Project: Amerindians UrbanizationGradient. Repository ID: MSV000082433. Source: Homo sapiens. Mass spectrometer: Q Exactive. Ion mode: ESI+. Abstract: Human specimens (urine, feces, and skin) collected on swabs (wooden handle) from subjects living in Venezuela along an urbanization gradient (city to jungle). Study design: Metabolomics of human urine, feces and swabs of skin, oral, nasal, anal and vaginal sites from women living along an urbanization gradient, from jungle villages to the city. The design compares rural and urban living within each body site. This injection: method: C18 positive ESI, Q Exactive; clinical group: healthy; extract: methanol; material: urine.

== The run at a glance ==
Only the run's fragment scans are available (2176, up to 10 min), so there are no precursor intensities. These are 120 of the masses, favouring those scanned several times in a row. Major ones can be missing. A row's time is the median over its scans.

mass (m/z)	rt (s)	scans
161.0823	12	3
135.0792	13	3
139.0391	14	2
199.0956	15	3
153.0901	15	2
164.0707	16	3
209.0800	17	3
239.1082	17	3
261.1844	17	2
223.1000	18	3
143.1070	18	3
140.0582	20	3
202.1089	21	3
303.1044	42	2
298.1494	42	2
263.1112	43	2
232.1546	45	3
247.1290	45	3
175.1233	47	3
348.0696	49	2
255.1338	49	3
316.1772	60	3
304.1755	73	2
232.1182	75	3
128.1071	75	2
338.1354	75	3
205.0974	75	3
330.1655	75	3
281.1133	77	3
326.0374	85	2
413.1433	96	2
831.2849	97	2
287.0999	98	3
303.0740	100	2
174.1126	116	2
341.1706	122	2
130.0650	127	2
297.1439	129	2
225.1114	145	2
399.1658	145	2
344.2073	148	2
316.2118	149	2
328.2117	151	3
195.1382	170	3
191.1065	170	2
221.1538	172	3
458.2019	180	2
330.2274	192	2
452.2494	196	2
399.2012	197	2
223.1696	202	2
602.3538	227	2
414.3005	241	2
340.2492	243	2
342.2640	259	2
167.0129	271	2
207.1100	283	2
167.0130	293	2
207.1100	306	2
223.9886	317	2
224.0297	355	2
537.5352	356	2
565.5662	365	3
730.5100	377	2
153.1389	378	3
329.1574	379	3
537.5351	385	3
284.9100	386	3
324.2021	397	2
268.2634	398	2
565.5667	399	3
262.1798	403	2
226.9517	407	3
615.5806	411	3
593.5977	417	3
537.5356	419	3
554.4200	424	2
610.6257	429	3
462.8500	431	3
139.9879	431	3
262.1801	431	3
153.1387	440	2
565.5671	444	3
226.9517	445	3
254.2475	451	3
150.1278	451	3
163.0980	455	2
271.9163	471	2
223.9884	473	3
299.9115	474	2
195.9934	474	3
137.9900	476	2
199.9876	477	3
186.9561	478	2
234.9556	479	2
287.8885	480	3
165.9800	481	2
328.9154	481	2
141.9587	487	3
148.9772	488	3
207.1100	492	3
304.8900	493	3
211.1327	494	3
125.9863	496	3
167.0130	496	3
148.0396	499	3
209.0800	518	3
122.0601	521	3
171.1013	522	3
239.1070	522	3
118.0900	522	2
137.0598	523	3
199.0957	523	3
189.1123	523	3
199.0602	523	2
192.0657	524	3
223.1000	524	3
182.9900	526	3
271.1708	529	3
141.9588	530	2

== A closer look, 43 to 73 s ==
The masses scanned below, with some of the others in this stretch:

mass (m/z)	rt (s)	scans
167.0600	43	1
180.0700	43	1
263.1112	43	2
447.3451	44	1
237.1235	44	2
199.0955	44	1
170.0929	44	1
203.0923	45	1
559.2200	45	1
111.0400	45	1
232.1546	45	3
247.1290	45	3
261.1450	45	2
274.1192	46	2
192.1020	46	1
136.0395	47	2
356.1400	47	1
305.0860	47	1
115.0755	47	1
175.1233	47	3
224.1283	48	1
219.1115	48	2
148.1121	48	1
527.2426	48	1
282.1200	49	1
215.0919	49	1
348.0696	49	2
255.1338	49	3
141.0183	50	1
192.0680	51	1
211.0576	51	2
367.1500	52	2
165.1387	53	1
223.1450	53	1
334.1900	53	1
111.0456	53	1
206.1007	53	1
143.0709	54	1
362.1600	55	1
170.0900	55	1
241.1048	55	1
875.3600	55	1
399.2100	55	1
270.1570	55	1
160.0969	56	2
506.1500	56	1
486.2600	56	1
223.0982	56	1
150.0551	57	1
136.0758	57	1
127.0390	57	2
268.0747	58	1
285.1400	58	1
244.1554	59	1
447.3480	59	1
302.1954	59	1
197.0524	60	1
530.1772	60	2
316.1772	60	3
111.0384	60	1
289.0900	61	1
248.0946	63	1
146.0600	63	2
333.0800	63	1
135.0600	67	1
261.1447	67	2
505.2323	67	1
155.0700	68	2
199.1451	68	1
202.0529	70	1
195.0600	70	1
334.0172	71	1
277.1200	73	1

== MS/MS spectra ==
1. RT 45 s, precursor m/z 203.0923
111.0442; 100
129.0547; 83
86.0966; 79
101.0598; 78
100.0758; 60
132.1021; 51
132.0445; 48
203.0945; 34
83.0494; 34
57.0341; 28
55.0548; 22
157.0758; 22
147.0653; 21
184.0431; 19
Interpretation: Losses from the precursor: C6H10O4 to 57.0341. Low-mass fragments fit 157.0758 C10H9N2+, 129.0547 C6H9O3+, 111.0442 C6H7O2+, 101.0598 C5H9O2+, 100.0758 C5H10NO+, 83.0494 C5H7O+, 57.0341 C3H5O+, 55.0548 C4H7+.

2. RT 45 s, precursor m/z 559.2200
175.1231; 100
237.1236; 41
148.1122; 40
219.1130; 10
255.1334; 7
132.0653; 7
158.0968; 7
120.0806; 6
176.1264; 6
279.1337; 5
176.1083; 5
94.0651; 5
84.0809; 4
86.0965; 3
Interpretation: Low-mass fragments fit 158.0968 C11H12N+, 148.1122 C10H14N+, 132.0653 C5H10NO3+, 120.0806 C8H10N+.

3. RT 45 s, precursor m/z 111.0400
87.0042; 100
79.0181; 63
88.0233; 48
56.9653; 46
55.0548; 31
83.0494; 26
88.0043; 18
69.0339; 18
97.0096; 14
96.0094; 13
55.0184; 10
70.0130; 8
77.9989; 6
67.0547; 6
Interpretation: No confident match or formula.

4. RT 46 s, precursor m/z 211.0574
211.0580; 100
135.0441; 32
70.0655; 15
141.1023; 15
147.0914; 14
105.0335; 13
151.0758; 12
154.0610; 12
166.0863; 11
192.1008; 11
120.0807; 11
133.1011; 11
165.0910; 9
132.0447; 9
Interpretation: Low-mass fragments fit 154.0610 C6H8N3O2+.

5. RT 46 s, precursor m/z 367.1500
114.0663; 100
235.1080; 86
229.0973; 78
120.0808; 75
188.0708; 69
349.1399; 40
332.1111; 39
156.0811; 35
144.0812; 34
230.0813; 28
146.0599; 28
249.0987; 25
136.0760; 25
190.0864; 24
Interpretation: Ion formula C17H23N2O7+; adduct and structure open.
Peaks: m/z 349.1399 C17H21N2O6+; m/z 249.0987 C13H15NO4+•; m/z 235.1080 C12H15N2O3+; m/z 230.0813 C13H12NO3+; m/z 229.0973 C13H13N2O2+; m/z 190.0864 C11H12NO2+; m/z 188.0708 C11H10NO2+; m/z 156.0811 C11H10N+; m/z 146.0599 C9H8NO+; m/z 144.0812 C10H10N+; m/z 136.0760 C8H10NO+; m/z 120.0808 C8H10N+

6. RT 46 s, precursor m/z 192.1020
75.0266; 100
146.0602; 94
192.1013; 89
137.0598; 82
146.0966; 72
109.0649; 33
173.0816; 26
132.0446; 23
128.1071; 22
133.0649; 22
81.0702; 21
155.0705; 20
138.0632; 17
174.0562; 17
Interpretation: Ion formula C11H14NO2+; adduct and structure open.
Peaks: m/z 192.1013 C11H14NO2+ precursor; m/z 146.0966 C10H12N+; m/z 146.0602 C9H8NO+; m/z 137.0598 C8H9O2+; m/z 133.0649 C9H9O+; m/z 132.0446 C8H6NO+; m/z 109.0649 C7H9O+; m/z 81.0702 C6H9+

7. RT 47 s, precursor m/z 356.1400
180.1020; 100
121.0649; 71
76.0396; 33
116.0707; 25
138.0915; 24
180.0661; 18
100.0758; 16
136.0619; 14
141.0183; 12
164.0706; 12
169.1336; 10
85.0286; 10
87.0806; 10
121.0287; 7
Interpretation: Low-mass fragments fit 138.0915 C8H12NO+, 136.0619 C5H6N5+, 121.0649 C8H9O+, 116.0707 C5H10NO2+, 100.0758 C5H10NO+, 87.0806 C5H11O+, 85.0286 C4H5O2+, 76.0396 C2H6NO2+.

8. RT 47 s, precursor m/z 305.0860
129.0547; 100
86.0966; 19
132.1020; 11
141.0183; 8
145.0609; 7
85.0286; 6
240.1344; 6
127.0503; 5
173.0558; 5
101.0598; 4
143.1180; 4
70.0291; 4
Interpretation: Losses from the precursor: C6H8O6 to 129.0547. Low-mass fragments fit 173.0558 C6H9N2O4+, 145.0609 C5H9N2O3+, 129.0547 C6H9O3+, 127.0503 C5H7N2O2+, 86.0966 C5H12N+, 85.0286 C4H5O2+. Often a marker: 86.0966 (leucine or isoleucine immonium); isomers are possible.

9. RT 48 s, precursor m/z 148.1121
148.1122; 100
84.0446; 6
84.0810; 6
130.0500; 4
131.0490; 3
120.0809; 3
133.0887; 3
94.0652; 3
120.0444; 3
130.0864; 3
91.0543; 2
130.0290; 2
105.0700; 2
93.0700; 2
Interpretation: Ion formula C10H14N+; adduct and structure open. A better scan would help confirm this.

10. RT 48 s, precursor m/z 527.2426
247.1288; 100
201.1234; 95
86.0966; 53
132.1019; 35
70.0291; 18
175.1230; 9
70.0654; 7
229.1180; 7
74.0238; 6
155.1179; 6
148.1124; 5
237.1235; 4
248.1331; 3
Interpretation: Ranked ion formulas (unconfirmed): C25H39N2O8S+, score 0.46. Low-mass fragments fit 148.1124 C10H14N+, 132.1019 C6H14NO2+, 86.0966 C5H12N+, 74.0238 C2H4NO2+, 70.0654 C4H8N+, 70.0291 C3H4NO+. Often a marker: 86.0966 (leucine or isoleucine immonium); isomers are possible.

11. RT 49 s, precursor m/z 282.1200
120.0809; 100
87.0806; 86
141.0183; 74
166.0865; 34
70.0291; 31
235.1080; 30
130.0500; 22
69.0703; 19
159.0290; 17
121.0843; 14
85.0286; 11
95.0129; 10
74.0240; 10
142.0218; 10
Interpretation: Tentative composition C11H16N5O4+. A better scan would help confirm this.
Peaks: m/z 166.0865 C9H12NO2+; m/z 141.0183 C6H5O4+; m/z 130.0500 C5H8NO3+; m/z 120.0809 C8H10N+; m/z 95.0129 C5H3O2+; m/z 87.0806 C5H11O+; m/z 85.0286 C4H5O2+; m/z 74.0240 C2H4NO2+; m/z 70.0291 C3H4NO+; m/z 69.0703 C5H9+

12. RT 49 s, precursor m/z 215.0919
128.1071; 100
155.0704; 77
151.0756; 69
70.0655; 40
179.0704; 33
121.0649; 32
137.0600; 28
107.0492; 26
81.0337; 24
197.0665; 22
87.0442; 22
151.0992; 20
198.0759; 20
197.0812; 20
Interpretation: Losses from the precursor: H2O to 197.0812, 2 H2O to 179.0704, C2H4O2 to 155.0704, CH2O2 + H2O to 151.0756. Low-mass fragments fit 155.0704 C8H11O3+, 121.0649 C8H9O+, 107.0492 C7H7O+, 87.0442 C4H7O2+, 81.0337 C5H5O+, 70.0655 C4H8N+. Often a marker: 70.0655 (proline immonium); isomers are possible.

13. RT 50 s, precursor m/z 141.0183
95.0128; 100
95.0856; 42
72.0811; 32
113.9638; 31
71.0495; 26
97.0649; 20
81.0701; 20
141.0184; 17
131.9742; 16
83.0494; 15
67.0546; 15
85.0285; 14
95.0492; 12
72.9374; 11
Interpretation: C6H5O4+; most likely C6H4O4 as [M+H]+. No structure assigned. Some main peaks are unassigned, so the spectrum may be mixed.

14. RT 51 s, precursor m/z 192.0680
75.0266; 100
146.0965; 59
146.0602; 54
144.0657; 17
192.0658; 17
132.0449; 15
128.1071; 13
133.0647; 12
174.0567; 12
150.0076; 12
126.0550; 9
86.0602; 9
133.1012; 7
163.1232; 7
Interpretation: Ion formula C7H14NO3S+; adduct and structure open. A better scan would help confirm this.

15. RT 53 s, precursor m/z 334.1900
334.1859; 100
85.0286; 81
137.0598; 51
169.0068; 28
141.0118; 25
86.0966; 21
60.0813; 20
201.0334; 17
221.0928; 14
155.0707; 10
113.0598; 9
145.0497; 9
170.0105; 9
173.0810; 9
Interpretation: Low-mass fragments fit 155.0707 C8H11O3+, 113.0598 C6H9O2+, 86.0966 C5H12N+, 85.0286 C4H5O2+, 60.0813 C3H10N+. Often a marker: 86.0966 (leucine or isoleucine immonium), 85.0286 (the acylcarnitine marker); isomers are possible.

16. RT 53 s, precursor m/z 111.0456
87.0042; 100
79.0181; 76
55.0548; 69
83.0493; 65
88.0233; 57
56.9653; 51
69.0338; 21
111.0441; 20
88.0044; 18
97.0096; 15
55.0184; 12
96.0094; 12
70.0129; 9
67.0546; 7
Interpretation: Ion formula C6H7O2+; adduct and structure open.

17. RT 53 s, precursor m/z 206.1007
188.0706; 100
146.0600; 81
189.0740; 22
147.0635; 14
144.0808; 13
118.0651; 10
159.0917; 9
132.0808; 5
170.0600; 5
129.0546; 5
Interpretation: [M+H]+ of C11H12N2O2, probably Tryptophan, NC(Cc1c[nH]c2ccccc12)C(=O)O. Likely class: Indoles and derivatives. What was isolated is the M+1 isotope of that ion.

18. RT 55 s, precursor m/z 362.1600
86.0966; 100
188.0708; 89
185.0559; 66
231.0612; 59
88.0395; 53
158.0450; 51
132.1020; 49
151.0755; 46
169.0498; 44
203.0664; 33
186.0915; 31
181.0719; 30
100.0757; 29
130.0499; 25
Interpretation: Low-mass fragments fit 132.1020 C6H14NO2+, 130.0499 C5H8NO3+, 100.0757 C5H10NO+, 88.0395 C3H6NO2+, 86.0966 C5H12N+. Often a marker: 86.0966 (leucine or isoleucine immonium); isomers are possible.

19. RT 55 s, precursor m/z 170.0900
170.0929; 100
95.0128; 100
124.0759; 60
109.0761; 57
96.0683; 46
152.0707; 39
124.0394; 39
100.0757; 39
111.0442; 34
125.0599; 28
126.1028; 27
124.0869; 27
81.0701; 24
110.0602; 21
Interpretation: C7H12N3O2+; most likely C7H11N3O2 as [M+H]+. No structure assigned.
Peaks: m/z 170.0929 C7H12N3O2+ precursor; m/z 126.1028 C6H12N3+; m/z 124.0869 C6H10N3+; m/z 124.0394 C6H6NO2+; m/z 111.0442 C6H7O2+; m/z 110.0602 C6H8NO+; m/z 109.0761 C6H9N2+; m/z 100.0757 C5H10NO+; m/z 95.0128 C5H3O2+; m/z 81.0701 C6H9+
Structure candidates for C7H11N3O2 [M+H]+, most likely first: 1-Methyl-L-histidine, Cn1cnc(CC(N)C(=O)O)c1, p=9%; 3-methylhistidine, Cn1cncc1CC(N)C(=O)O, p=3%; none of these, p=88%

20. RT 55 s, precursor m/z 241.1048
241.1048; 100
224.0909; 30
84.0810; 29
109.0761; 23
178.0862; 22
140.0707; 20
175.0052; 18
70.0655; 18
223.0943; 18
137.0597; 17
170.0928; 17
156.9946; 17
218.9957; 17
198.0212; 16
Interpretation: Losses from the precursor: H2O to 223.0943. Low-mass fragments fit 109.0761 C6H9N2+, 84.0810 C5H10N+, 70.0655 C4H8N+. Often a marker: 84.0810 (lysine or pipecolate immonium), 70.0655 (proline immonium); isomers are possible.

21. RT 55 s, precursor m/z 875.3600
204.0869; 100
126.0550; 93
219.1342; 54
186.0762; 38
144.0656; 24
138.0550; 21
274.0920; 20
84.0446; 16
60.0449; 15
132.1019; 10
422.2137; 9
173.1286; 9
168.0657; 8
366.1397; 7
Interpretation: Tentative composition C34H59N4O22+.
Peaks: m/z 366.1397 C14H24NO10+; m/z 274.0920 C11H16NO7+; m/z 219.1342 C9H19N2O4+; m/z 204.0869 C8H14NO5+; m/z 186.0762 C8H12NO4+; m/z 173.1286 C8H17N2O2+; m/z 168.0657 C8H10NO3+; m/z 144.0656 C6H10NO3+; m/z 138.0550 C7H8NO2+; m/z 132.1019 C6H14NO2+; m/z 126.0550 C6H8NO2+; m/z 84.0446 C4H6NO+; m/z 60.0449 C2H6NO+

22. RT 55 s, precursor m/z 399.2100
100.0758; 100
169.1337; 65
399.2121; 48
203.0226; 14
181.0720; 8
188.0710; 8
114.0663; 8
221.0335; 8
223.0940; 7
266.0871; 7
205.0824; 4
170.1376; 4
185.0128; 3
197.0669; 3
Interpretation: Low-mass fragments fit 169.1337 C9H17N2O+, 114.0663 C4H8N3O+, 100.0758 C5H10NO+.

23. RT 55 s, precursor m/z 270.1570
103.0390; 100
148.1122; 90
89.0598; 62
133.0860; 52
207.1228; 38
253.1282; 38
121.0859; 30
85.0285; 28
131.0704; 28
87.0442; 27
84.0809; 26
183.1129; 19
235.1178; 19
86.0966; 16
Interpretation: Low-mass fragments fit 148.1122 C10H14N+, 133.0860 C6H13O3+, 121.0859 C5H13O3+, 89.0598 C4H9O2+, 86.0966 C5H12N+, 84.0809 C5H10N+. Often a marker: 133.0860 (polyethylene glycol unit), 89.0598 (polyethylene glycol unit), 86.0966 (leucine or isoleucine immonium); isomers are possible.

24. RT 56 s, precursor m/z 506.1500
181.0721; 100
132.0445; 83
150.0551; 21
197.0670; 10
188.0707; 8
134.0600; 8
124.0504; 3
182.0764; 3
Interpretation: Tentative composition C21H24N5O10+.
Peaks: m/z 197.0670 C7H9N4O3+; m/z 188.0707 C11H10NO2+; m/z 181.0721 C7H9N4O2+; m/z 150.0551 C8H8NO2+; m/z 134.0600 C8H8NO+; m/z 132.0445 C8H6NO+
Structure candidates for C21H23N5O10 [M+H]+, most likely first: Cn1c(=O)c2c(ncn2CNc2ccccc2C(=O)OC2OC(C(=O)O)C(O)C(O)C2O)n(C)c1=O (in silico), p=16%; none of these, p=84%

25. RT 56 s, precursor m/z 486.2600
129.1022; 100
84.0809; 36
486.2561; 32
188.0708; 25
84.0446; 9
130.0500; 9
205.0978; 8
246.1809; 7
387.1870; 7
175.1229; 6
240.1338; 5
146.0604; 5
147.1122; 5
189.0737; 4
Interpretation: Ranked ion formulas (unconfirmed): C26H36N3O6+, score 0.41. Low-mass fragments fit 130.0500 C5H8NO3+, 84.0809 C5H10N+, 84.0446 C4H6NO+. Often a marker: 84.0809 (lysine or pipecolate immonium); isomers are possible.

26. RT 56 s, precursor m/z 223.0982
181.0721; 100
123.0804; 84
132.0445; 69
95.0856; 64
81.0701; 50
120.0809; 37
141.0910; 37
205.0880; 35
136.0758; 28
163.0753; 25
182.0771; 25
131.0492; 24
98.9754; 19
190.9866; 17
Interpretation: Losses from the precursor: H2O to 205.0880. Low-mass fragments fit 120.0809 C8H10N+, 95.0856 C7H11+, 81.0701 C6H9+. Often a marker: 120.0809 (phenylalanine immonium); isomers are possible.

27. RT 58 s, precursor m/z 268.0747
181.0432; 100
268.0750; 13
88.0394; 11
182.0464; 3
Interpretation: [M+H]+ of C11H13N3O3S, probably COc1ccc2nc(SCC(N)C(=O)O)[nH]c2c1.
Peaks: m/z 268.0750 C11H14N3O3S+ precursor; m/z 181.0432 C8H9N2OS+ (piece *Sc1nc2ccc(OC)cc2[nH]1); m/z 88.0394 C3H6NO2+
Structure candidates for C11H13N3O3S [M+H]+, most likely first: COc1ccc2nc(SCC(N)C(=O)O)[nH]c2c1, p=71%; none of these, p=29%

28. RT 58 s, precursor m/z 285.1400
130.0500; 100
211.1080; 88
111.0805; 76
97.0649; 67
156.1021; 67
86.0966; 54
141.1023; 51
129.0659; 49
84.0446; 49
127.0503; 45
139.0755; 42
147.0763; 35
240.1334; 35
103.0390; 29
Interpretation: Low-mass fragments fit 156.1021 C8H14NO2+, 147.0763 C5H11N2O3+, 141.1023 C7H13N2O+, 129.0659 C5H9N2O2+, 127.0503 C5H7N2O2+, 86.0966 C5H12N+, 84.0446 C4H6NO+. Often a marker: 86.0966 (leucine or isoleucine immonium), 84.0446 (glutamate or glutamine fragment); isomers are possible.

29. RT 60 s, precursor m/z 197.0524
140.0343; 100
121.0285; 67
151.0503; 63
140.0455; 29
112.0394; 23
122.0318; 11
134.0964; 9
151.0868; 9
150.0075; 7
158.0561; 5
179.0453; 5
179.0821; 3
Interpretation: Low-mass fragments fit 112.0394 C5H6NO2+.

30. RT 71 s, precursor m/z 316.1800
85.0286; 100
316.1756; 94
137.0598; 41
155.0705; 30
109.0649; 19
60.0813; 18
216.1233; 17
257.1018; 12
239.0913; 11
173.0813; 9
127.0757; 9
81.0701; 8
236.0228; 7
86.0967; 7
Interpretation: Low-mass fragments fit 127.0757 C7H11O2+, 109.0649 C7H9O+, 86.0967 C5H12N+, 85.0286 C4H5O2+, 81.0701 C6H9+, 60.0813 C3H10N+. Often a marker: 85.0286 (the acylcarnitine marker); isomers are possible.

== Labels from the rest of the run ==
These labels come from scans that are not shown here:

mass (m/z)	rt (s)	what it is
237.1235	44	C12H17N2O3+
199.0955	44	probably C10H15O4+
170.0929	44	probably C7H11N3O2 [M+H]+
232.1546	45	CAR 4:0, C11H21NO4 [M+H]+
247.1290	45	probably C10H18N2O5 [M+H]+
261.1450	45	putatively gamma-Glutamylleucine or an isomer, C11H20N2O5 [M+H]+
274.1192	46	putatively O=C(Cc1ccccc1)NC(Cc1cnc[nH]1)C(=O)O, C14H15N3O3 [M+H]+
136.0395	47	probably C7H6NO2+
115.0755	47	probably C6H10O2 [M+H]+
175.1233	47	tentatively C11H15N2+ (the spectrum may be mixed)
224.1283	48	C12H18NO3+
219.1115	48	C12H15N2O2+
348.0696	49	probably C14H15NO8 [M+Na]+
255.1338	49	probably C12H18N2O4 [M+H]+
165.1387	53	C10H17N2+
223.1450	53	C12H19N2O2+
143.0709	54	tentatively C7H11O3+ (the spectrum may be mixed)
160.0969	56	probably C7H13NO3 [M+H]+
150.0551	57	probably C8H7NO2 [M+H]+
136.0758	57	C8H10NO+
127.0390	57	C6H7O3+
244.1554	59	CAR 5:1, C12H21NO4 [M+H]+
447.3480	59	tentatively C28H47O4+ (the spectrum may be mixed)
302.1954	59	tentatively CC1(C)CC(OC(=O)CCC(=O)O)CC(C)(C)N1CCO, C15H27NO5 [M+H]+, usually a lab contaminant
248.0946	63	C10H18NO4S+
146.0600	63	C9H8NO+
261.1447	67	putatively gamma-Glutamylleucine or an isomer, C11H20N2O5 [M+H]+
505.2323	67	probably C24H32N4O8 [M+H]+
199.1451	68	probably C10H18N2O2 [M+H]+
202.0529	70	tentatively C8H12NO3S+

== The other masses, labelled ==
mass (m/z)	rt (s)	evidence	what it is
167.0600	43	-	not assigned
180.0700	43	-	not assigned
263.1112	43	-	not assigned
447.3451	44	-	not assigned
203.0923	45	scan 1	not assigned
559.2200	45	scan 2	not assigned
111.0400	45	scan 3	not assigned
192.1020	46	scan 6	C11H14NO2+
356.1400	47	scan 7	not assigned
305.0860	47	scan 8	not assigned
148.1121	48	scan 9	probably C10H14N+
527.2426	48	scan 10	not assigned
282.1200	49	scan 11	tentatively C11H16N5O4+
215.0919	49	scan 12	not assigned
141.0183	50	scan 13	probably C6H4O4 [M+H]+ (the spectrum may be mixed)
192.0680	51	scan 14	probably C7H14NO3S+
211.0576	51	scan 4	not assigned
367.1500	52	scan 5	C17H23N2O7+
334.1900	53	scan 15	not assigned
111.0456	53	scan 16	probably C6H7O2+
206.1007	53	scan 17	perhaps an isotope peak of C11H13N2O2+
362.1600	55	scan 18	not assigned
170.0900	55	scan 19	probably C7H11N3O2 [M+H]+
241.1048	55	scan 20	not assigned
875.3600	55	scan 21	tentatively C34H59N4O22+
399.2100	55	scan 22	not assigned
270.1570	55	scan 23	not assigned
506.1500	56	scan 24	tentatively C21H24N5O10+
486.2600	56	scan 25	not assigned
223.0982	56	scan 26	not assigned
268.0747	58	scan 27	likely COc1ccc2nc(SCC(N)C(=O)O)[nH]c2c1, C11H13N3O3S [M+H]+
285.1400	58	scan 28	not assigned
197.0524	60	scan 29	not assigned
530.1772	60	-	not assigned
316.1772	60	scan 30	not assigned
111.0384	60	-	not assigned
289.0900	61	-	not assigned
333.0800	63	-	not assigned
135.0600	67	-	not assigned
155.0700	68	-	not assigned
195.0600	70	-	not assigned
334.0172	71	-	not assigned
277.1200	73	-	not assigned